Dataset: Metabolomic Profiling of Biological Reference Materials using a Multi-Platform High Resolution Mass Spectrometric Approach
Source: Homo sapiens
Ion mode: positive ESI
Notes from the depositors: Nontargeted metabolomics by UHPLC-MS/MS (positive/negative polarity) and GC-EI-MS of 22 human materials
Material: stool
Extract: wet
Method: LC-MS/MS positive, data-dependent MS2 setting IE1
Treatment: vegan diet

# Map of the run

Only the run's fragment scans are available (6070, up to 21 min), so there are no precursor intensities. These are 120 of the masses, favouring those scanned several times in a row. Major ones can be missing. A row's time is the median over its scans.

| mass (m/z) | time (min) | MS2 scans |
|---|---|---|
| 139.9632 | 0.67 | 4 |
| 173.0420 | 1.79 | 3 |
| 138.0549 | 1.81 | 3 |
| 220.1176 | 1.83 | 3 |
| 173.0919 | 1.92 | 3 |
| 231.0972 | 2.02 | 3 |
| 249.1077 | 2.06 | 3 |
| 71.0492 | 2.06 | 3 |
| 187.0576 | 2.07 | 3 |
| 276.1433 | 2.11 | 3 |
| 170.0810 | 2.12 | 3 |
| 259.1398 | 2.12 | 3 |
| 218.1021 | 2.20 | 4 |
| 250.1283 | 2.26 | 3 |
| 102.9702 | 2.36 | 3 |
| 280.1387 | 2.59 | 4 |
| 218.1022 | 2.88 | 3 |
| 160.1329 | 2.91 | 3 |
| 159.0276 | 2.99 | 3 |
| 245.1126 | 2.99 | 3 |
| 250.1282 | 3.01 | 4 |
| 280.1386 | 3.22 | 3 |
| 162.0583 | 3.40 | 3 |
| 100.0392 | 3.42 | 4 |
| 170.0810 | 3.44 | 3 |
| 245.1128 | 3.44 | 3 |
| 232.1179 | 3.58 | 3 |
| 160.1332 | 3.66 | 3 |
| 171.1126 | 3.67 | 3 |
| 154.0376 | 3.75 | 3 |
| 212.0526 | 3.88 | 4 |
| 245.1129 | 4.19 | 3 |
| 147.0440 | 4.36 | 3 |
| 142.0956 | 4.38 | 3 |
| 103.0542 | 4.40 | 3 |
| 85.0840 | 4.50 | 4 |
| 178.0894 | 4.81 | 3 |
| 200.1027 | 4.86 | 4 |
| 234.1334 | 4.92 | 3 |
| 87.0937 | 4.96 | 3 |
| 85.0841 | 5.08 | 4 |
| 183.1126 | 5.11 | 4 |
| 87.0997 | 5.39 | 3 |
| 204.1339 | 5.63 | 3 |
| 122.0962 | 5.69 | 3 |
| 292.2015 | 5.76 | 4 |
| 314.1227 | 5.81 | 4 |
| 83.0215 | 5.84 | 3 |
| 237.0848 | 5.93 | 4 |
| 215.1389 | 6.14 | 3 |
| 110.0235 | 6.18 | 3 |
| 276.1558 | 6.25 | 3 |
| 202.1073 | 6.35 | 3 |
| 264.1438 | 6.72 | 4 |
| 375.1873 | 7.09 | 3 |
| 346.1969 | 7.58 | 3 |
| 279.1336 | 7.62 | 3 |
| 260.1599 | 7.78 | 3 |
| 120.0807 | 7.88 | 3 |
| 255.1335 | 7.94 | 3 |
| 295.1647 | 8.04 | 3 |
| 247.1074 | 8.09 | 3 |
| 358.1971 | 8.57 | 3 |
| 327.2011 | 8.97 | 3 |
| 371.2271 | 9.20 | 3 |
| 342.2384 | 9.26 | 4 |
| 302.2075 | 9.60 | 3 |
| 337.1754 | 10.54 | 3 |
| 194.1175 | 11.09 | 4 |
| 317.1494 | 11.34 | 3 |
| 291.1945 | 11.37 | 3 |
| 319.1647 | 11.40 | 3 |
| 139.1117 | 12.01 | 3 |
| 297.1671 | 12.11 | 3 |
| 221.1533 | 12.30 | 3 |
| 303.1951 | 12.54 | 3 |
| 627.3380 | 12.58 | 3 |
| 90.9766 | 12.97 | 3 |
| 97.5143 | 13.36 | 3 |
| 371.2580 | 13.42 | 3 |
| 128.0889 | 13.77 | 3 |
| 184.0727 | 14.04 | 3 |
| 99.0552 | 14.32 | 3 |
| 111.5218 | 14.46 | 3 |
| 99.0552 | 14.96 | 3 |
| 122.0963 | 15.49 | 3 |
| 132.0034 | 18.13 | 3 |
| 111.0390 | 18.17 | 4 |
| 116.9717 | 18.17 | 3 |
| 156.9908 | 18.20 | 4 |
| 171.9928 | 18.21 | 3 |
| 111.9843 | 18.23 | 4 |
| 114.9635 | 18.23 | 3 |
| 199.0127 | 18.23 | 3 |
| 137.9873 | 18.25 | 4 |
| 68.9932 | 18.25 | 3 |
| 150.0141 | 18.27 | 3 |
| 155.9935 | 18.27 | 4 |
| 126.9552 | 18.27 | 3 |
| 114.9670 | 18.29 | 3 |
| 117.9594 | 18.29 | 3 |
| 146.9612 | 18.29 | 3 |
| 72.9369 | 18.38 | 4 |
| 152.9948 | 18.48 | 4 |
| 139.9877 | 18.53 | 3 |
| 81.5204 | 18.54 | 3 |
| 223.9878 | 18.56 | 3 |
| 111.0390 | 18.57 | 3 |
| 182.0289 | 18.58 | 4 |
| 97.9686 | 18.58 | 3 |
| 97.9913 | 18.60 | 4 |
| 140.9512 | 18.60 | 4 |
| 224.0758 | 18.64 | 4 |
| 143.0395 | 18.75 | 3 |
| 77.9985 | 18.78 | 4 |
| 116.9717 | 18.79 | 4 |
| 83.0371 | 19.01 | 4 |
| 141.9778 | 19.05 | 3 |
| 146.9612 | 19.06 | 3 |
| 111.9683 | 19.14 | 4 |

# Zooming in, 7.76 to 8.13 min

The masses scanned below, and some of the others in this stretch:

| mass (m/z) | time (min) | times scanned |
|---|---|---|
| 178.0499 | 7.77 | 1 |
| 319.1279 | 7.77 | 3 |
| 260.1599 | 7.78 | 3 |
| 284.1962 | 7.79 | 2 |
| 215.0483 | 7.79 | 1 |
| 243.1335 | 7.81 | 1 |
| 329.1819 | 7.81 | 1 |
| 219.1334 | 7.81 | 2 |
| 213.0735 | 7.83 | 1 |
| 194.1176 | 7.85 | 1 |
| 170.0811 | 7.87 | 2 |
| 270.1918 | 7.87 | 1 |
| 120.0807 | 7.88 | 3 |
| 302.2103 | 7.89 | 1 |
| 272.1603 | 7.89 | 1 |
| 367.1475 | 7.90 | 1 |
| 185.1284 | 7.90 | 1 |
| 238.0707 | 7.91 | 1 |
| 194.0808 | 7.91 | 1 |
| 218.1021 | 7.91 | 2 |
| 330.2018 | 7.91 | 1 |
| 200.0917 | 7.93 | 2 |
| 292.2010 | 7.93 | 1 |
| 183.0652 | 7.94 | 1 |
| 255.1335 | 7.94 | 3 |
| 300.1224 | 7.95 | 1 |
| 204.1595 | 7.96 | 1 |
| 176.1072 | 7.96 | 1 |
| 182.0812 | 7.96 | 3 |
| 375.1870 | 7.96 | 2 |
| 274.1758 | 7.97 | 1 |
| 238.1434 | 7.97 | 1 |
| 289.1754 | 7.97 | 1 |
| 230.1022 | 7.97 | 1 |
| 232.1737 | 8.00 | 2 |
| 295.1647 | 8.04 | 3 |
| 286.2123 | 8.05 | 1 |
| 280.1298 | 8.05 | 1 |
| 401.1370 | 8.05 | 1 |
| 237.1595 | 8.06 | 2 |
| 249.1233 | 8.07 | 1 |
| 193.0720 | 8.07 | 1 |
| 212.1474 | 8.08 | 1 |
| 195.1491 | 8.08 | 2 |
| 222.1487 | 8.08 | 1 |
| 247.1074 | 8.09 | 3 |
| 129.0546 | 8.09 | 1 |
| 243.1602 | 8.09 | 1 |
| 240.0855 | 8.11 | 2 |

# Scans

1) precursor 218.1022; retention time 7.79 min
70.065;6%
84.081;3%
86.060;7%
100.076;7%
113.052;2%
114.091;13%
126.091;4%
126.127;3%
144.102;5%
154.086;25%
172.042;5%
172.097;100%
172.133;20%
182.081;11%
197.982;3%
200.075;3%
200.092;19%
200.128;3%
C9H15NO5, [M+H]+: CCC(C(=O)O)N1CC(O)CC1C(=O)O or an isomer (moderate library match).
Assigned peaks:
200.092 = C9H14NO4+ (H2O lost)
172.097 = C8H14NO3+ (CH2O2 lost)
154.086 = C8H12NO2+ (CH2O2 + H2O lost)
144.102 = C7H14NO2+ (C2H2O3 lost)
126.091 = C7H12NO+ (C2H4O4 lost)
86.060 = C4H8NO+

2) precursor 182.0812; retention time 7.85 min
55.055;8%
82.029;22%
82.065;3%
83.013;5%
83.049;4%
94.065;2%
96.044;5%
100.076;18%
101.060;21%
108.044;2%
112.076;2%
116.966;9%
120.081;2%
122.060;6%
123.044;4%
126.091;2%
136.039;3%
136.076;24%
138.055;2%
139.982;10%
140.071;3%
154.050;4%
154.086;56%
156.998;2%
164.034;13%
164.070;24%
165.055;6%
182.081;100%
Ion formula C9H12NO3+; adduct and structure open. May be an in-source fragment. Estimated probability 1.00.
Assigned peaks:
182.081 = precursor
165.055 = C9H9O3+ (NH3 lost)
164.070 = C9H10NO2+ (H2O lost)
154.086 = C8H12NO2+ (CO lost)
154.050 = C7H8NO3+ (C2H4 lost)
140.071 = C7H10NO2+ (C2H2O lost)
136.076 = C8H10NO+ (CH2O2 lost)
136.039 = C7H6NO2+ (C2H6O lost)
123.044 = C7H7O2+ (C2H5NO lost)
122.060 = C7H8NO+ (C2H4O2 lost)
108.044 = C6H6NO+ (C3H6O2 lost)
101.060 = C5H9O2+ (C4H3NO lost)
100.076 = C5H10NO+ (C4H2O2 lost)
96.044 = C5H6NO+ (C4H6O2 lost)
83.049 = C5H7O+ (C4H5NO2 lost)
83.013 = C4H3O2+ (C5H9NO lost)
82.065 = C5H8N+
82.029 = C4H4NO+
55.055 = C4H7+

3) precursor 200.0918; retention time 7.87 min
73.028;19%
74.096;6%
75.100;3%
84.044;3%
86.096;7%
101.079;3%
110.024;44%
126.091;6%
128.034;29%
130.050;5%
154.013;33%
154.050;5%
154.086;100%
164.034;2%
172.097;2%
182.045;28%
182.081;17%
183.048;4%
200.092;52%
Ion formula C9H14NO4+; adduct and structure open. Estimated probability 0.97.
Assigned peaks:
200.092 = precursor
182.081 = C9H12NO3+ (H2O lost)
154.086 = C8H12NO2+ (CH2O2 lost)
154.050 = C7H8NO3+ (C2H6O lost)
130.050 = C5H8NO3+ (C4H6O lost)
128.034 = C5H6NO3+ (C4H8O lost)
126.091 = C7H12NO+ (C2H2O3 lost)
110.024 = C5H4NO2+ (C4H10O2 lost)
86.096 = C5H12N+
73.028 = C3H5O2+
Possible structures for C9H13NO4 [M+H]+ (probability):
1-butanoyl-5-oxopyrrolidine-2-carboxylic acid, CCCC(=O)N1C(=O)CCC1C(=O)O 0.17
1-(2-methylpropanoyl)-5-oxopyrrolidine-2-carboxylic acid, CC(C)C(=O)N1C(=O)CCC1C(=O)O 0.09
1-(2-oxobutanoyl)pyrrolidine-2-carboxylic acid, CCC(=O)C(=O)N1CCCC1C(=O)O 0.07
1-(4-oxobutanoyl)pyrrolidine-2-carboxylic acid, O=CCCC(=O)N1CCCC1C(=O)O 0.04
other 0.63

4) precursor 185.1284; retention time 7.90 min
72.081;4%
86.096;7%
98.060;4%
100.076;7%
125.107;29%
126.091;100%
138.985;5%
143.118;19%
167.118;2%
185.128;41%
Ion formula C9H17N2O2+; adduct and structure open. Estimated probability 1.00.
Assigned peaks:
185.128 = precursor
143.118 = C7H15N2O+ (C2H2O lost)
126.091 = C7H12NO+ (C2H5NO lost)
125.107 = C7H13N2+ (C2H4O2 lost)
100.076 = C5H10NO+ (C4H7NO lost)
86.096 = C5H12N+ (C4H5NO2 lost)

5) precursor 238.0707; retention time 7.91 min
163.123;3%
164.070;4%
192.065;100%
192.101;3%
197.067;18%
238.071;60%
Ion C11H12NO5+, likely [M+H]+ of C11H11NO5; structure open. Estimated probability 0.74.
Assigned peaks:
238.071 = precursor
192.065 = C10H10NO3+ (CH2O2 lost)

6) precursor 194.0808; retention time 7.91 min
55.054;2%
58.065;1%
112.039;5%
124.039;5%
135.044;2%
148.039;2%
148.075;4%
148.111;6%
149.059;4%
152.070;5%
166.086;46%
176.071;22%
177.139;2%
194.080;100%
Ion formula C10H12NO3+; adduct and structure open. Estimated probability 0.99.
Assigned peaks:
194.080 = precursor
176.071 = C10H10NO2+ (H2O lost)
166.086 = C9H12NO2+ (CO lost)
152.070 = C8H10NO2+ (C2H2O lost)
149.059 = C9H9O2+ (CH3NO lost)
148.075 = C9H10NO+ (CH2O2 lost)
148.039 = C8H6NO2+ (C2H6O lost)
135.044 = C8H7O2+ (C2H5NO lost)
124.039 = C6H6NO2+ (C4H6O lost)
112.039 = C5H6NO2+ (C5H6O lost)
55.054 = C4H7+

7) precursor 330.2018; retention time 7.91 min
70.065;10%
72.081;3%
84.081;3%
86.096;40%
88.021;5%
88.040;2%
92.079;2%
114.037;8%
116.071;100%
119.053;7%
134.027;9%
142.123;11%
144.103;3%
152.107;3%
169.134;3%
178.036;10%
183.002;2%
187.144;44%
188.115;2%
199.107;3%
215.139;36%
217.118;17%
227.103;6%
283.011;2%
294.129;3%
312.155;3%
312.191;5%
Tentatively Ile-Thr-Pro, CCC(C)C(N)C(=O)NC(C(=O)N1CCCC1C(=O)O)C(C)O or a related isomer (C15H27N3O5, [M+H]+). Estimated probability 0.52.
Assigned peaks:
312.191 = C15H26N3O4+ (H2O lost)
227.103 = C10H15N2O4+
217.118 = C9H17N2O4+
215.139 = C10H19N2O3+
187.144 = C9H19N2O2+
142.123 = C8H16NO+
116.071 = C5H10NO2+
86.096 = C5H12N+
70.065 = C4H8N+
Possible structures for C15H27N3O5 [M+H]+ (probability):
Ile-Thr-Pro, CCC(C)C(N)C(=O)NC(C(=O)N1CCCC1C(=O)O)C(C)O 0.25
Leu-Thr-Pro, CC(C)CC(N)C(=O)NC(C(=O)N1CCCC1C(=O)O)C(C)O 0.13
other 0.62

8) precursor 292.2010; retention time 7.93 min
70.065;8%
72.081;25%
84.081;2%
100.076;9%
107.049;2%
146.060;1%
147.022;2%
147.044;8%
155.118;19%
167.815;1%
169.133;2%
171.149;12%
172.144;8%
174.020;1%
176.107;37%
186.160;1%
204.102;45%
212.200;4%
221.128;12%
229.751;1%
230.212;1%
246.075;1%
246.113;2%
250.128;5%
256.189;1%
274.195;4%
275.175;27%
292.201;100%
Ion formula C16H26N3O2+; adduct and structure open. Estimated probability 0.98.
Assigned peaks:
292.201 = precursor
275.175 = C16H23N2O2+ (NH3 lost)
221.128 = C12H17N2O2+ (C4H9N lost)
204.102 = C12H14NO2+ (C4H12N2 lost)
176.107 = C11H14NO+
172.144 = C8H18N3O+
171.149 = C9H19N2O+
169.133 = C9H17N2O+
155.118 = C8H15N2O+
147.044 = C9H7O2+
107.049 = C7H7O+
100.076 = C5H10NO+
72.081 = C4H10N+
70.065 = C4H8N+

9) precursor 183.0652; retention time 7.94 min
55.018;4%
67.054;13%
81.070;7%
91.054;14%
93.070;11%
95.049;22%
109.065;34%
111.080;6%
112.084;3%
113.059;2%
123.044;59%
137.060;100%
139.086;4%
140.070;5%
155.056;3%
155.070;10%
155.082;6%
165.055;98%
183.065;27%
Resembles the [M+H-H2O]+ spectrum of 3,4-dihydroxyphenylglycol (OCC(O)c1ccc(O)c(O)c1, m/z 153.0546); the precursor differs by +CH2O. That gives C9H11O4+. The formula is firmer than the structure.
Assigned peaks:
183.065 = precursor
165.055 = C9H9O3+ (H2O lost)
155.070 = C8H11O3+ (CO lost)
137.060 = C8H9O2+ (CH2O2 lost)
123.044 = C7H7O2+ (C2H4O2 lost)
113.059 = C6H9O2+ (C3H2O2 lost)
111.080 = C7H11O+ (C2O3 lost)
109.065 = C7H9O+ (C2H2O3 lost)
95.049 = C6H7O+ (C3H4O3 lost)
93.070 = C7H9+ (C2H2O4 lost)
81.070 = C6H9+

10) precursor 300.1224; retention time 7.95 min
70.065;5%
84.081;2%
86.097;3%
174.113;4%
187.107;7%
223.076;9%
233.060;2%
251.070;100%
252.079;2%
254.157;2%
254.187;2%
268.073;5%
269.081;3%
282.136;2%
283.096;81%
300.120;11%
Ion formula C17H18NO4+; adduct and structure open. Estimated probability 1.00.
Assigned peaks:
300.120 = precursor
283.096 = C17H15O4+ (NH3 lost)
251.070 = C16H11O3+
223.076 = C15H11O2+ (C2H7NO2 lost)
70.065 = C4H8N+

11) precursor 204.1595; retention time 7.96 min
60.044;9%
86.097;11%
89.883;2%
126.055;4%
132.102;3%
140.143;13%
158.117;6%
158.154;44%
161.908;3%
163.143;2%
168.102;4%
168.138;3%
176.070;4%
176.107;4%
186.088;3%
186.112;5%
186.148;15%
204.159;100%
Ion C10H22NO3+, likely [M+H]+ of C10H21NO3; structure open. Estimated probability 0.96.
Assigned peaks:
204.159 = precursor
186.148 = C10H20NO2+ (H2O lost)
168.138 = C10H18NO+ (2 H2O lost)
158.154 = C9H20NO+ (CH2O2 lost)
158.117 = C8H16NO2+ (C2H6O lost)
140.143 = C9H18N+ (CH2O2 + H2O lost)
132.102 = C6H14NO2+ (C4H8O lost)
86.097 = C5H12N+
60.044 = C2H6NO+
Possible structures for C10H21NO3 [M+H]+ (probability):
2-(2-hydroxybutylamino)-4-methylpentanoic acid, CCC(O)CNC(CC(C)C)C(=O)O 0.21
2-(3-hydroxybutan-2-ylamino)-4-methylpentanoic acid, CC(C)CC(NC(C)C(C)O)C(=O)O 0.16
other 0.63

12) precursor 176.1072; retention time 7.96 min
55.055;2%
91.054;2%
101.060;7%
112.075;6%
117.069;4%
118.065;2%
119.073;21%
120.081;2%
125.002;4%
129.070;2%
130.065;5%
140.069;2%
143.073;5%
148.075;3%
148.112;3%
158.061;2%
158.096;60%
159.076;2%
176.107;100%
Ion formula C11H14NO+; adduct and structure open. Estimated probability 1.00.
Assigned peaks:
176.107 = precursor
158.096 = C11H12N+ (H2O lost)
148.112 = C10H14N+ (CO lost)
148.075 = C9H10NO+ (C2H4 lost)
130.065 = C9H8N+ (C2H6O lost)
119.073 = C8H9N+•
117.069 = C9H9+ (C2H5NO lost)
112.075 = C6H10NO+ (C5H4 lost)

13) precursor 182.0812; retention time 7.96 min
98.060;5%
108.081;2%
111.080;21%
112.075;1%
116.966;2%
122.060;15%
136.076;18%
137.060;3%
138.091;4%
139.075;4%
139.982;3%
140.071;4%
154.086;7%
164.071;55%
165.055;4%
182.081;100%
Ion formula C9H12NO3+; adduct and structure open. Estimated probability 1.00.
Assigned peaks:
182.081 = precursor
165.055 = C9H9O3+ (NH3 lost)
164.071 = C9H10NO2+ (H2O lost)
154.086 = C8H12NO2+ (CO lost)
140.071 = C7H10NO2+ (C2H2O lost)
139.075 = C8H11O2+ (HNCO lost)
138.091 = C8H12NO+ (CO2 lost)
137.060 = C8H9O2+ (CH3NO lost)
136.076 = C8H10NO+ (CH2O2 lost)
122.060 = C7H8NO+ (C2H4O2 lost)
111.080 = C7H11O+ (C2HNO2 lost)
98.060 = C5H8NO+ (C4H4O2 lost)

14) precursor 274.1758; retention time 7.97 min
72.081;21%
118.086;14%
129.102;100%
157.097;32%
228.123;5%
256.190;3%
Ion C12H24N3O4+, likely [M+H]+ of C12H23N3O4; structure open. Estimated probability 0.98.
Assigned peaks:
228.123 = C11H18NO4+ (CH6N2 lost)
157.097 = C7H13N2O2+
129.102 = C6H13N2O+
118.086 = C5H12NO2+
72.081 = C4H10N+
Possible structures for C12H23N3O4 [M+H]+ (probability):
Gly-Val-Val, CC(C)C(NC(=O)C(NC(=O)CN)C(C)C)C(=O)O 0.45
Val-Gly-Val, CC(C)C(N)C(=O)NCC(=O)NC(C(=O)O)C(C)C 0.05
other 0.50

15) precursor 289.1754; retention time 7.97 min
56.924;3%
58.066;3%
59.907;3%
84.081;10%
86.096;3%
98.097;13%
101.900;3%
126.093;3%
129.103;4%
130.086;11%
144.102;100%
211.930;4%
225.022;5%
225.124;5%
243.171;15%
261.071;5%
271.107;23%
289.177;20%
Ion C13H25N2O5+, likely [M+H]+ of C13H24N2O5; structure open. Estimated probability 0.92. Likely class: Carboxylic acids and derivatives.
Assigned peaks:
289.177 = precursor
243.171 = C12H23N2O3+ (CH2O2 lost)
144.102 = C7H14NO2+
130.086 = C6H12NO2+
98.097 = C6H12N+
84.081 = C5H10N+

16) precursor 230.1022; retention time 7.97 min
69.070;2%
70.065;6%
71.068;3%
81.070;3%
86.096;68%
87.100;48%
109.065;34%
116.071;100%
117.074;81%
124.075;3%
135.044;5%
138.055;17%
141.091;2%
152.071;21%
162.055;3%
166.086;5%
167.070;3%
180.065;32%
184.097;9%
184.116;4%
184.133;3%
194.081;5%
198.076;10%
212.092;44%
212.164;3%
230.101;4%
Ion C10H16NO5+, likely [M+H]+ of C10H15NO5; structure open. Estimated probability 0.93. Likely class: Carboxylic acids and derivatives.
Assigned peaks:
230.101 = precursor
212.092 = C10H14NO4+ (H2O lost)
198.076 = C9H12NO4+ (CH4O lost)
194.081 = C10H12NO3+ (2 H2O lost)
184.097 = C9H14NO3+ (CH2O2 lost)
180.065 = C9H10NO3+
166.086 = C9H12NO2+ (CH2O2 + H2O lost)
152.071 = C8H10NO2+ (C2H6O3 lost)
138.055 = C7H8NO2+ (C3H8O3 lost)
135.044 = C8H7O2+
116.071 = C5H10NO2+
109.065 = C7H9O+
86.096 = C5H12N+
70.065 = C4H8N+
Possible structures for C10H15NO5 [M+H]+ (probability):
1-(4-carboxybutanoyl)pyrrolidine-2-carboxylic acid, O=C(O)CCCC(=O)N1CCCC1C(=O)O 0.16
CC(CC(=O)O)C(=O)N1CCCC1C(=O)O 0.16
1-[(3R)-3-carboxybutanoyl]pyrrolidine-2-carboxylic acid, CC(CC(=O)N1CCCC1C(=O)O)C(=O)O 0.16
other 0.52

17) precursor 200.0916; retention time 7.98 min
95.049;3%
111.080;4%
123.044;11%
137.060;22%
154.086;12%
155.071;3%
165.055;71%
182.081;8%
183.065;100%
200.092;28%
Ion formula C9H14NO4+; adduct and structure open. May be an in-source fragment. Estimated probability 0.95.
Assigned peaks:
200.092 = precursor
183.065 = C9H11O4+ (NH3 lost)
182.081 = C9H12NO3+ (H2O lost)
165.055 = C9H9O3+ (H2O + NH3 lost)
154.086 = C8H12NO2+ (CH2O2 lost)
137.060 = C8H9O2+ (CH5NO2 lost)
123.044 = C7H7O2+ (C2H7NO2 lost)

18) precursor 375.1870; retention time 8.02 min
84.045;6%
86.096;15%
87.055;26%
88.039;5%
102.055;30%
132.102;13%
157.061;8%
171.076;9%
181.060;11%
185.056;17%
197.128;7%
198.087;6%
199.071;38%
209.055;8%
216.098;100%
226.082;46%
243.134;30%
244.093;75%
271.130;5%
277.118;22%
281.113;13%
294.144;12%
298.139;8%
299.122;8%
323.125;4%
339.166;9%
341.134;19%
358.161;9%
Ion C15H27N4O7+, likely [M+H]+ of C15H26N4O7; structure open. Estimated probability 0.98.
Assigned peaks:
358.161 = C15H24N3O7+ (NH3 lost)
339.166 = C15H23N4O5+ (2 H2O lost)
298.139 = C13H20N3O5+ (C2H7NO2 lost)
294.144 = C14H20N3O4+
281.113 = C13H17N2O5+
277.118 = C14H17N2O4+
271.130 = C12H19N2O5+
244.093 = C9H14N3O5+
243.134 = C11H19N2O4+
226.082 = C9H12N3O4+
216.098 = C8H14N3O4+
199.071 = C8H11N2O4+
198.087 = C8H12N3O3+
197.128 = C10H17N2O2+
185.056 = C7H9N2O4+
181.060 = C8H9N2O3+
171.076 = C7H11N2O3+
157.061 = C6H9N2O3+
132.102 = C6H14NO2+
102.055 = C4H8NO2+
88.039 = C3H6NO2+
87.055 = C3H7N2O+
86.096 = C5H12N+
84.045 = C4H6NO+
Possible structures for C15H26N4O7 [M+H]+ (probability):
Asn-Glu-Ile, CCC(C)C(NC(=O)C(CCC(=O)O)NC(=O)C(N)CC(N)=O)C(=O)O 0.07
Asn-Glu-Leu, CC(C)CC(NC(=O)C(CCC(=O)O)NC(=O)C(N)CC(N)=O)C(=O)O 0.06
other 0.87

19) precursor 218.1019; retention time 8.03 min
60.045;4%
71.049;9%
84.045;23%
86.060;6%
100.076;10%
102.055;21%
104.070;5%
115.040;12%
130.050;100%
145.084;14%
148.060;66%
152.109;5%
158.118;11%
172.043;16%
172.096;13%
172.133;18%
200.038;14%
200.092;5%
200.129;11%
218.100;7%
Ion C9H16NO5+, likely [M+H]+ of C9H15NO5; structure open. Estimated probability 0.99. Likely class: Carboxylic acids and derivatives.
Assigned peaks:
218.100 = precursor
200.092 = C9H14NO4+ (H2O lost)
172.096 = C8H14NO3+ (CH2O2 lost)
148.060 = C5H10NO4+ (C4H6O lost)
130.050 = C5H8NO3+ (C4H8O2 lost)
104.070 = C4H10NO2+
102.055 = C4H8NO2+
100.076 = C5H10NO+
86.060 = C4H8NO+
84.045 = C4H6NO+
71.049 = C4H7O+
Possible structures for C9H15NO5 [M+H]+ (probability):
2-(butanoylamino)pentanedioic acid, CCCC(=O)NC(CCC(=O)O)C(=O)O 0.19
other 0.81

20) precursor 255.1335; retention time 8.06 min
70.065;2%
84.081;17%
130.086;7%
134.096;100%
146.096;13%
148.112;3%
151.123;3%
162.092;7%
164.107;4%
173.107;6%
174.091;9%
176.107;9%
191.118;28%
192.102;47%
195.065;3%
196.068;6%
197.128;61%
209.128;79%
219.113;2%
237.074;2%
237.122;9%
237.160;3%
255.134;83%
Ion C12H19N2O4+, likely [M+H]+ of C12H18N2O4; structure open. Estimated probability 0.99.
Assigned peaks:
255.134 = precursor
209.128 = C11H17N2O2+ (CH2O2 lost)
197.128 = C10H17N2O2+ (C2H2O2 lost)
192.102 = C11H14NO2+ (CH5NO2 lost)
191.118 = C11H15N2O+ (CH2O2 + H2O lost)
176.107 = C11H14NO+ (CH5NO3 lost)
174.091 = C11H12NO+
173.107 = C11H13N2+
162.092 = C10H12NO+ (C2H7NO3 lost)
146.096 = C10H12N+
134.096 = C9H12N+
130.086 = C6H12NO2+
84.081 = C5H10N+
Possible structures for C12H18N2O4 [M+H]+ (probability):
pyrraline, NC(CCCCn1c(C=O)ccc1CO)C(=O)O 0.09
NC(CCCCn1cccc1C(=O)CO)C(=O)O (in silico) 0.05
other 0.86

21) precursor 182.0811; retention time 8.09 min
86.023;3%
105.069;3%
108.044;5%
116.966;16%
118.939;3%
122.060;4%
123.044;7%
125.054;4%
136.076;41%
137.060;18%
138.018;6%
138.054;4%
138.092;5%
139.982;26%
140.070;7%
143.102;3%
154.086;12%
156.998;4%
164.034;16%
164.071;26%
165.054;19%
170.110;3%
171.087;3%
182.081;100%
Ion formula C9H12NO3+; adduct and structure open. Estimated probability 1.00.
Assigned peaks:
182.081 = precursor
165.054 = C9H9O3+ (NH3 lost)
164.071 = C9H10NO2+ (H2O lost)
154.086 = C8H12NO2+ (CO lost)
140.070 = C7H10NO2+ (C2H2O lost)
138.092 = C8H12NO+ (CO2 lost)
138.054 = C7H8NO2+ (C2H4O lost)
138.018 = C6H4NO3+ (C3H8 lost)
137.060 = C8H9O2+ (CH3NO lost)
136.076 = C8H10NO+ (CH2O2 lost)
123.044 = C7H7O2+ (C2H5NO lost)
122.060 = C7H8NO+ (C2H4O2 lost)
108.044 = C6H6NO+ (C3H6O2 lost)
105.069 = C8H9+ (CH3NO3 lost)
86.023 = C3H4NO2+ (C6H8O lost)

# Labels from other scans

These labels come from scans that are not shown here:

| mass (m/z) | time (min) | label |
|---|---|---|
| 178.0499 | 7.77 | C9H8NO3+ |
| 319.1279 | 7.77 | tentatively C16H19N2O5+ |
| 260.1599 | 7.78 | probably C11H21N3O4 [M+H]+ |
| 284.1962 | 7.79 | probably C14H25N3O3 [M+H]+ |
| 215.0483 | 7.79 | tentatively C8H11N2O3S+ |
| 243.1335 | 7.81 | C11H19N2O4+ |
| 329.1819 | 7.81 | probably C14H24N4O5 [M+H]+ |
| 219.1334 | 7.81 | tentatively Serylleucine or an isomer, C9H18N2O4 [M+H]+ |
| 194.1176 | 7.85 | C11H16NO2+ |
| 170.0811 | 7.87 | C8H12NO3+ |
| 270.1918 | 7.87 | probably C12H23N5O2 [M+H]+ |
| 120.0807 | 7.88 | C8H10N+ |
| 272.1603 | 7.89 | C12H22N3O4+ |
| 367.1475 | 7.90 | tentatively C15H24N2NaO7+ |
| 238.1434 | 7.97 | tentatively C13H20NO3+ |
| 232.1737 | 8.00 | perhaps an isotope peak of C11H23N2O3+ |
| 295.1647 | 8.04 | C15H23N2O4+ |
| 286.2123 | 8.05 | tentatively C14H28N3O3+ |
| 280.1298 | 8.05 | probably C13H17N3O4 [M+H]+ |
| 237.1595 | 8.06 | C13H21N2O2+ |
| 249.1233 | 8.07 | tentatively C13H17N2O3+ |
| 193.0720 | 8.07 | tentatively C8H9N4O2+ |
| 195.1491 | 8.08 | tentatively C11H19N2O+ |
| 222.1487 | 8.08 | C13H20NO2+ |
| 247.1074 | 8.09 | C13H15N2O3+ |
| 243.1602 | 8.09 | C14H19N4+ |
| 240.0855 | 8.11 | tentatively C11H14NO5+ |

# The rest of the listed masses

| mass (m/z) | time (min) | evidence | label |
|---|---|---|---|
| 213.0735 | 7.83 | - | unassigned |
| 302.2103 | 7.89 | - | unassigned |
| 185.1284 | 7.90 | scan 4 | C9H17N2O2+ |
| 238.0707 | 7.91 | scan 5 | probably C11H11NO5 [M+H]+ |
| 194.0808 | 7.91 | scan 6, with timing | probably [M+H-2H2O]+ of the molecule that gives 230.1022 (C10H15NO5) |
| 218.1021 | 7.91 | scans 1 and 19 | tentatively CCC(C(=O)O)N1CC(O)CC1C(=O)O or an isomer, C9H15NO5 [M+H]+ |
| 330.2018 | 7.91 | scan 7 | tentatively Ile-Thr-Pro or an isomer, C15H27N3O5 [M+H]+ |
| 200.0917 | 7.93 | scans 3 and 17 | C9H14NO4+ |
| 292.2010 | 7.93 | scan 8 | C16H26N3O2+ |
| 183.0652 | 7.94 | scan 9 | C9H11O4+ |
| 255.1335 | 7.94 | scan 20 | probably C12H18N2O4 [M+H]+ |
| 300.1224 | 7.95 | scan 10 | C17H18NO4+ |
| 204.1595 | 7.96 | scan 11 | probably C10H21NO3 [M+H]+ |
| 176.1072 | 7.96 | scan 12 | C11H14NO+ |
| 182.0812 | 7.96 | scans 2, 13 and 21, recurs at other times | C9H12NO3+ (perhaps background, or a peak's tail) |
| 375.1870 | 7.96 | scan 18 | probably C15H26N4O7 [M+H]+ |
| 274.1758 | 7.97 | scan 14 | probably C12H23N3O4 [M+H]+ |
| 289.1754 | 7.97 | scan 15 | probably C13H24N2O5 [M+H]+ |
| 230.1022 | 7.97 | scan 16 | probably C10H15NO5 [M+H]+ |
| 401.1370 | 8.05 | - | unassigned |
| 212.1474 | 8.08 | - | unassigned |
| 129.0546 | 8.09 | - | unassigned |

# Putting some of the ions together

- At 7.97 min, 2 masses probably come from one molecule, C10H15NO5: 230.1022 [M+H]+ and 194.0808 [M+H-2H2O]+.